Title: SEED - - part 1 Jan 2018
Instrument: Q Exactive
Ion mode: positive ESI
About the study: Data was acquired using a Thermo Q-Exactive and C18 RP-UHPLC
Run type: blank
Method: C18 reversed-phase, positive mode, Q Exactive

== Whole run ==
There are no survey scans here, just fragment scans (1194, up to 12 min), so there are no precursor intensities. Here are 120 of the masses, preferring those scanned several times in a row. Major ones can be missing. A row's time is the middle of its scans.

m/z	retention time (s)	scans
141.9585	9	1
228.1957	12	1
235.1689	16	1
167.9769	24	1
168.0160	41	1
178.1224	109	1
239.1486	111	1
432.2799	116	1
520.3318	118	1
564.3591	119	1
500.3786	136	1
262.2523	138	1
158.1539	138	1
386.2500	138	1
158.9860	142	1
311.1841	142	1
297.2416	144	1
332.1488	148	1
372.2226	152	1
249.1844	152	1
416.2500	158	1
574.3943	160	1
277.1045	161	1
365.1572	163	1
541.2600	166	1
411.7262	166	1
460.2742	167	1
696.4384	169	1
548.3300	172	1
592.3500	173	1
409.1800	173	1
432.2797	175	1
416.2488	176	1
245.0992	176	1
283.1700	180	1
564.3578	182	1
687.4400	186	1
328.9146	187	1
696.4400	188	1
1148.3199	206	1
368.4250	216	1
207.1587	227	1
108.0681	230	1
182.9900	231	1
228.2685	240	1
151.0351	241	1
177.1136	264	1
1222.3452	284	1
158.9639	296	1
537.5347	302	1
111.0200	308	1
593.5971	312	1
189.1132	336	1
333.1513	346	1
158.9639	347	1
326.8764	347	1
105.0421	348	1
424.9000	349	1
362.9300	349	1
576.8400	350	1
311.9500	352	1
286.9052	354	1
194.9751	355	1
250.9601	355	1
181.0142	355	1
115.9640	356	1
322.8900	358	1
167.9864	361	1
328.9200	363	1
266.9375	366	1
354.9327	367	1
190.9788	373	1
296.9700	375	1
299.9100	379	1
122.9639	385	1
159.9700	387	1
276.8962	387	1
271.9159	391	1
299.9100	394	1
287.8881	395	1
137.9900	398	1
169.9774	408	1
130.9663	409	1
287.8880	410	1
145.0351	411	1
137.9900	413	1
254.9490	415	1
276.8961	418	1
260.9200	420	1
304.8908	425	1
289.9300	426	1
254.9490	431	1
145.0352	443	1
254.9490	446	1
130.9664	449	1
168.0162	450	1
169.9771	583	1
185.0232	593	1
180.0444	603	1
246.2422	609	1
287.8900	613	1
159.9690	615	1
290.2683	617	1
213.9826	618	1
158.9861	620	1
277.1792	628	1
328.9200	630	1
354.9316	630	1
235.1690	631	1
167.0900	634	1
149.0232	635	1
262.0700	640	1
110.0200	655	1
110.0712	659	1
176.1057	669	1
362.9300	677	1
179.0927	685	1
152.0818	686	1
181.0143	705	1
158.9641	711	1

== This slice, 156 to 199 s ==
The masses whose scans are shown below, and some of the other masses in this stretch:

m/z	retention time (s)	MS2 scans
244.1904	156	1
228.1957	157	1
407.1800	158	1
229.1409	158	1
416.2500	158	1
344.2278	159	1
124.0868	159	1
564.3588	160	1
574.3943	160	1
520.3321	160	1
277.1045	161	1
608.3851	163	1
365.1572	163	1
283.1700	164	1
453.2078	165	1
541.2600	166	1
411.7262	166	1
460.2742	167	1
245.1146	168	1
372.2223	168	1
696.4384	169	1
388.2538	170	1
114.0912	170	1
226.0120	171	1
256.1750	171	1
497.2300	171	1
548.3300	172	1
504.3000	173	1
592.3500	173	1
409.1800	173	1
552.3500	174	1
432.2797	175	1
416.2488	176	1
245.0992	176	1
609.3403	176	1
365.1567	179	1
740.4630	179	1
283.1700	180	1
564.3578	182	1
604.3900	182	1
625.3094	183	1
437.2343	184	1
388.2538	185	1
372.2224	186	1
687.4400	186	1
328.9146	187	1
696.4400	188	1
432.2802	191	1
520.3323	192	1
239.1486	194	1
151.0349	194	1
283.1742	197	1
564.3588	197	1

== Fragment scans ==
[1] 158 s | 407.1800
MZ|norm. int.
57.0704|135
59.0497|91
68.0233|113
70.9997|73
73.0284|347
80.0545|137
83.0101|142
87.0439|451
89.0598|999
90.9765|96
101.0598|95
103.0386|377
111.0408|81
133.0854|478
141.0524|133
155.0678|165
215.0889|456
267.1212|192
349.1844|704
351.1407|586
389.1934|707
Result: No confident formula. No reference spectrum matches.

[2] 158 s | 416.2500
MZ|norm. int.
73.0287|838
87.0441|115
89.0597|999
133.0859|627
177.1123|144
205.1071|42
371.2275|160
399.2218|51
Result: C17H38NO10+; most likely C17H34O10 as [M+NH4]+. No structure assigned.
Peak formulas, by exact mass: 73.0287 = C3H5O2+; 87.0441 = C4H7O2+; 89.0597 = C4H9O2+; 133.0859 = C6H13O3+; 177.1123 = C8H17O4+; 205.1071 = C9H17O5+; 371.2275 = C16H35O9+ (loss of CH3NO); 399.2218 = C17H35O10+ (loss of NH3)
Candidates for C17H34O10 [M+NH4]+, with the chance of each: 0.21 O=COCCOCCOCCOCCOCCOCCOCCOCCO (in silico); 0.79 something else

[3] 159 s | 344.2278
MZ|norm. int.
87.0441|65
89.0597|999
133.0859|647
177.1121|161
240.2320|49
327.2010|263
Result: Tentatively heptaethylene glycol, OCCOCCOCCOCCOCCOCCOCCO (C14H30O8, [M+NH4]+).
Peak formulas, by exact mass: 87.0441 = C4H7O2+; 89.0597 = C4H9O2+; 133.0859 = C6H13O3+; 177.1121 = C8H17O4+; 327.2010 = C14H31O8+ (loss of NH3)
Candidates for C14H30O8 [M+NH4]+, with the chance of each: 0.53 heptaethylene glycol, OCCOCCOCCOCCOCCOCCOCCO; 0.47 something else

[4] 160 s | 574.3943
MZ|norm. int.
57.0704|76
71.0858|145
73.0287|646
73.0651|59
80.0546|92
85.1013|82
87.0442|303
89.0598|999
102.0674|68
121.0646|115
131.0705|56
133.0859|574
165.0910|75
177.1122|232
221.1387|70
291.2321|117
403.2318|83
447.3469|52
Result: Tentatively CCCCCCCCCc1ccc(OCCOCCOCCOCCOCCOCCOCCC(=O)O)cc1 or a related isomer (C30H52O9, [M+NH4]+).
Peak formulas, by exact mass: 57.0704 = C4H9+; 71.0858 = C5H11+; 73.0287 = C3H5O2+; 73.0651 = C4H9O+; 85.1013 = C6H13+; 87.0442 = C4H7O2+; 89.0598 = C4H9O2+; 121.0646 = C8H9O+; 131.0705 = C6H11O3+; 133.0859 = C6H13O3+; 165.0910 = C10H13O2+; 177.1122 = C8H17O4+; 221.1387 = C10H21O5+; 291.2321 = C19H31O2+; 403.2318 = C20H35O8+; 447.3469 = C28H47O4+
Candidates for C30H52O9 [M+NH4]+, with the chance of each: 0.28 CCCCCCCCCc1ccc(OCCOCCOCCOCCOCCOCCOCCC(=O)O)cc1; 0.72 something else

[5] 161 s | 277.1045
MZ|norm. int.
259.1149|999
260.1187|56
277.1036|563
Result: Ion formula probably C10H22KO6+. Another ion of the same compound would help confirm this.

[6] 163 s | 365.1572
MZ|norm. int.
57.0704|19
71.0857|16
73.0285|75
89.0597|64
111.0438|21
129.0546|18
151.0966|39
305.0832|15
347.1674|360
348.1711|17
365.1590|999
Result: Ion formula C14H30KO8+; adduct and structure open. Another ion of the same compound would help confirm this.

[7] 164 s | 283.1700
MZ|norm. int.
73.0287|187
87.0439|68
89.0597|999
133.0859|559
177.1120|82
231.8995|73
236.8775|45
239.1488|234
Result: No confident formula. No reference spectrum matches.

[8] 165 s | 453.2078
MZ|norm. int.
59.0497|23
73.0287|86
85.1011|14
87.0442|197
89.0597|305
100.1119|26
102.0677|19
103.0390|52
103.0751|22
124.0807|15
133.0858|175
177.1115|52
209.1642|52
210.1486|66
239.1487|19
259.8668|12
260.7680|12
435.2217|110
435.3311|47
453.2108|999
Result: Ranked ion formulas (unconfirmed): C18H33N2O11+, score 0.31. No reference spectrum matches.

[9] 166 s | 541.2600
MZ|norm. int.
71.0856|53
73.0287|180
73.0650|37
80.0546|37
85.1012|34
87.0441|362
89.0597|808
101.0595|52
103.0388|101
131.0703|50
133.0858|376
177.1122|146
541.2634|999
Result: No confident formula. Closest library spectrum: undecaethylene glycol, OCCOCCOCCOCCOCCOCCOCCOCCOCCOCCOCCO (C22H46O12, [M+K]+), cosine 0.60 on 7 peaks; too weak to name it.

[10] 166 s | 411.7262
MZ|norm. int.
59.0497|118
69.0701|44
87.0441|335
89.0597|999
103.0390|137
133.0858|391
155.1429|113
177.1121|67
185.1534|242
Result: No confident formula. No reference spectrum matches.

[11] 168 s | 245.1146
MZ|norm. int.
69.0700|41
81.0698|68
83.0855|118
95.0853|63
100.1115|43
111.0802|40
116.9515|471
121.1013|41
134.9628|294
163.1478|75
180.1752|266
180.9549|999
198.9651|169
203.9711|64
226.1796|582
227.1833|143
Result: No confident formula. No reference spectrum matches.

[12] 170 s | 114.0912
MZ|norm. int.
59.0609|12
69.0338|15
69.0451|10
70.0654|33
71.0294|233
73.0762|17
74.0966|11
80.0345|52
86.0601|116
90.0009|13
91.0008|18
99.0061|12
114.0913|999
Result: Ion formula C6H12NO+; adduct and structure open.

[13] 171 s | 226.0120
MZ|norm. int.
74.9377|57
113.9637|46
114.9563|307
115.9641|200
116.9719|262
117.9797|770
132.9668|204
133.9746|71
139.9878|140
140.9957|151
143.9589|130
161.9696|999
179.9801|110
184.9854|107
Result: Likely inorganic or metal-containing ion.

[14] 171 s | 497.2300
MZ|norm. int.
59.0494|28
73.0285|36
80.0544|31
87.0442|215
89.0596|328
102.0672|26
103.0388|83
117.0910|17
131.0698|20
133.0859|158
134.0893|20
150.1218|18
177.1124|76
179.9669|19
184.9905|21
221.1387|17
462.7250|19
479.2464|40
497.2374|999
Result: No confident formula. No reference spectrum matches.

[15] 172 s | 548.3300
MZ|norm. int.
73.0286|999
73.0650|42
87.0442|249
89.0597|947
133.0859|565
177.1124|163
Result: C23H50NO13+; most likely C23H46O13 as [M+NH4]+. No structure assigned. Class: Carboxylic acids and derivatives.
Peak formulas, by exact mass: 73.0286 = C3H5O2+; 73.0650 = C4H9O+; 87.0442 = C4H7O2+; 89.0597 = C4H9O2+; 133.0859 = C6H13O3+; 177.1124 = C8H17O4+
Candidates for C23H46O13 [M+NH4]+, with the chance of each: 0.20 O=COCCOCCOCCOCCOCCOCCOCCOCCOCCOCCOCCO (in silico); 0.80 something else

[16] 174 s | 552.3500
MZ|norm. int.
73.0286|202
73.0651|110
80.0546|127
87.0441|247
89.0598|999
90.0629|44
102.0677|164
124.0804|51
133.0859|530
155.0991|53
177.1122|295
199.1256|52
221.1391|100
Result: No confident formula. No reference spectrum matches.

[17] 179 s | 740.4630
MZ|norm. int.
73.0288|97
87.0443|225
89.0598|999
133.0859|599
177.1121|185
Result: [M+NH4]+ of C32H66O17, probably HO-PEG16-OH, OCCOCCOCCOCCOCCOCCOCCOCCOCCOCCOCCOCCOCCOCCOCCOCCO. Class: Organooxygen compounds.
Peak formulas, by exact mass: 73.0288 = C3H5O2+; 87.0443 = C4H7O2+; 89.0598 = C4H9O2+ from *CCOCCO; 133.0859 = C6H13O3+ from *CCOCCOCCO; 177.1121 = C8H17O4+ from *CCOCCOCCOCCO
Candidates for C32H66O17 [M+NH4]+, with the chance of each: 0.83 HO-PEG16-OH, OCCOCCOCCOCCOCCOCCOCCOCCOCCOCCOCCOCCOCCOCCOCCOCCO; 0.17 something else

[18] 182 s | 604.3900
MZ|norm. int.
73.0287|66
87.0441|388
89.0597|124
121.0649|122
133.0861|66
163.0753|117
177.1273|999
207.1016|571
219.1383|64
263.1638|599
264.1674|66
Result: Ion formula probably C27H58NO13+. This spectrum alone may not be enough to confirm it.
Peak formulas, by exact mass: 73.0287 = C3H5O2+; 87.0441 = C4H7O2+; 89.0597 = C4H9O2+; 121.0649 = C8H9O+; 133.0861 = C6H13O3+; 163.0753 = C10H11O2+; 177.1273 = C12H17O+; 207.1016 = C12H15O3+; 219.1383 = C14H19O2+; 263.1638 = C16H23O3+
Candidates for C27H54O13 [M+NH4]+, with the chance of each: 0.25 C=CCOCCOCCOCCOCCOCCOCCOCCOCCOCCOCCOCCOCCO; 0.75 something else

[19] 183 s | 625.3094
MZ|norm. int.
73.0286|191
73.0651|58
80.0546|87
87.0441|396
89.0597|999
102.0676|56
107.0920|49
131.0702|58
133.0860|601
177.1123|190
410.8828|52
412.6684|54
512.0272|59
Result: No confident formula. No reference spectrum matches.

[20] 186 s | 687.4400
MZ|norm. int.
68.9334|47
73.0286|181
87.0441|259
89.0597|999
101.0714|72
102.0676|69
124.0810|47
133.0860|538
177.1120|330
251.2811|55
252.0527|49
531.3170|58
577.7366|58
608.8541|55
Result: No confident formula. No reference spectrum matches.

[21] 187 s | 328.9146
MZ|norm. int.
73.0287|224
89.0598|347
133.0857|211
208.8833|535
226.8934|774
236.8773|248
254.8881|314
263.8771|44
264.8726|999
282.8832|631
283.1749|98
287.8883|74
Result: Likely inorganic or metal-containing ion.

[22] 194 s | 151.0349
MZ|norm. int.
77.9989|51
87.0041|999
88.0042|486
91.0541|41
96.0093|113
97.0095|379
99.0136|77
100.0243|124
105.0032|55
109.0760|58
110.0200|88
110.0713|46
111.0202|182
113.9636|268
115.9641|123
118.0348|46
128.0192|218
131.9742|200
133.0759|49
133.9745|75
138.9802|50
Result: Likely magnesium adduct ion: MgC5H7N2O2+.

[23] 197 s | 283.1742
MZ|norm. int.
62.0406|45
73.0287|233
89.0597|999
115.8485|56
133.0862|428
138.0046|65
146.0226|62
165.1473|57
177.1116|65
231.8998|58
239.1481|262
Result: [M+H]+ of C12H26O7, probably Hexaethylene glycol, OCCOCCOCCOCCOCCOCCO. Class: Organooxygen compounds.
Peak formulas, by exact mass: 73.0287 = C3H5O2+; 89.0597 = C4H9O2+ from *CCOCCO; 133.0862 = C6H13O3+ from *CCOCCOCCO; 177.1116 = C8H17O4+ from *CCOCCOCCOCCO; 239.1481 = C10H23O6+ (loss of C2H4O)
Candidates for C12H26O7 [M+H]+, with the chance of each: 0.86 Hexaethylene glycol, OCCOCCOCCOCCOCCOCCO; 0.14 something else

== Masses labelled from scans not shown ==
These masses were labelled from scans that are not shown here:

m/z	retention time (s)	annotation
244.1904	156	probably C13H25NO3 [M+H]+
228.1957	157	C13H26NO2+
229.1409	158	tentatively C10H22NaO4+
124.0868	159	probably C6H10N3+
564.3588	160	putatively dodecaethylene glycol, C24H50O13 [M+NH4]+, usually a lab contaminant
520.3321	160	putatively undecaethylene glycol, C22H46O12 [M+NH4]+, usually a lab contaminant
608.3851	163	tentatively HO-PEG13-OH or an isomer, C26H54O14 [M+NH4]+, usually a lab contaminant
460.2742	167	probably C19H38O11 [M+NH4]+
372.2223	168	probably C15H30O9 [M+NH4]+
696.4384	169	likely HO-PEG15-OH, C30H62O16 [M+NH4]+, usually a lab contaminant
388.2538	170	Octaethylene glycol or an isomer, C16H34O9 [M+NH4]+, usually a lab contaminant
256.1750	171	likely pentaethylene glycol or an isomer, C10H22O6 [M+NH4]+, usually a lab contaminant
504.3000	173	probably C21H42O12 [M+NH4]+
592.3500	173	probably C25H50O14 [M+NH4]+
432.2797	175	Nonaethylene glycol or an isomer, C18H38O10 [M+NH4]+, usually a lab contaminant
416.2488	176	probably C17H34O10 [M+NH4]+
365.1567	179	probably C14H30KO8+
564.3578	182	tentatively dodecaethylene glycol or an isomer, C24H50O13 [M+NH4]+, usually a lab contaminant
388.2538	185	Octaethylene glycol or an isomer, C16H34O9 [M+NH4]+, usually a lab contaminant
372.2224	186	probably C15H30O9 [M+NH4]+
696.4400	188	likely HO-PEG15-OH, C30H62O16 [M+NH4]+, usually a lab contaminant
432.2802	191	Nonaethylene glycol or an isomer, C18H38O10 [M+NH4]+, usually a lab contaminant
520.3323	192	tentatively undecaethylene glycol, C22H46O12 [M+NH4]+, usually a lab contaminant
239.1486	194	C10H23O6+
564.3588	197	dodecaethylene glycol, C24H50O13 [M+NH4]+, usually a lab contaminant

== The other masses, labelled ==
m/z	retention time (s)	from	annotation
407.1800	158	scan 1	unassigned
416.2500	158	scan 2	probably C17H34O10 [M+NH4]+
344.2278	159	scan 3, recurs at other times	tentatively heptaethylene glycol, C14H30O8 [M+NH4]+, usually a lab contaminant (perhaps background, or a peak's tail)
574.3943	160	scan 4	tentatively CCCCCCCCCc1ccc(OCCOCCOCCOCCOCCOCCOCCC(=O)O)cc1 or an isomer, C30H52O9 [M+NH4]+, usually a lab contaminant
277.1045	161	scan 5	tentatively C10H22KO6+
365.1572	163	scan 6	probably C14H30KO8+
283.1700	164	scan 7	unassigned
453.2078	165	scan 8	unassigned
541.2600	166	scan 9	unassigned
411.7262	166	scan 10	unassigned
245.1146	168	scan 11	unassigned
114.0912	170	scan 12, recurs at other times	probably C6H12NO+ (perhaps background, or a peak's tail)
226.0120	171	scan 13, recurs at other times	probably an inorganic or metal-containing ion (perhaps background, or a peak's tail)
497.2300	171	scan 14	unassigned
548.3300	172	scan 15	probably C23H46O13 [M+NH4]+
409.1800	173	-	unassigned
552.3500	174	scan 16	unassigned
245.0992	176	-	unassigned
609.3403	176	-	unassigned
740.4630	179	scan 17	likely HO-PEG16-OH, C32H66O17 [M+NH4]+, usually a lab contaminant
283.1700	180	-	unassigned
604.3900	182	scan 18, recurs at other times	tentatively C27H58NO13+ (perhaps background, or a peak's tail)
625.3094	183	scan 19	unassigned
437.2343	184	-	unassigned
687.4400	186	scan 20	unassigned
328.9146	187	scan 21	probably an inorganic or metal-containing ion
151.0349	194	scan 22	probably a magnesium adduct ion
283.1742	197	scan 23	likely Hexaethylene glycol, C12H26O7 [M+H]+, usually a lab contaminant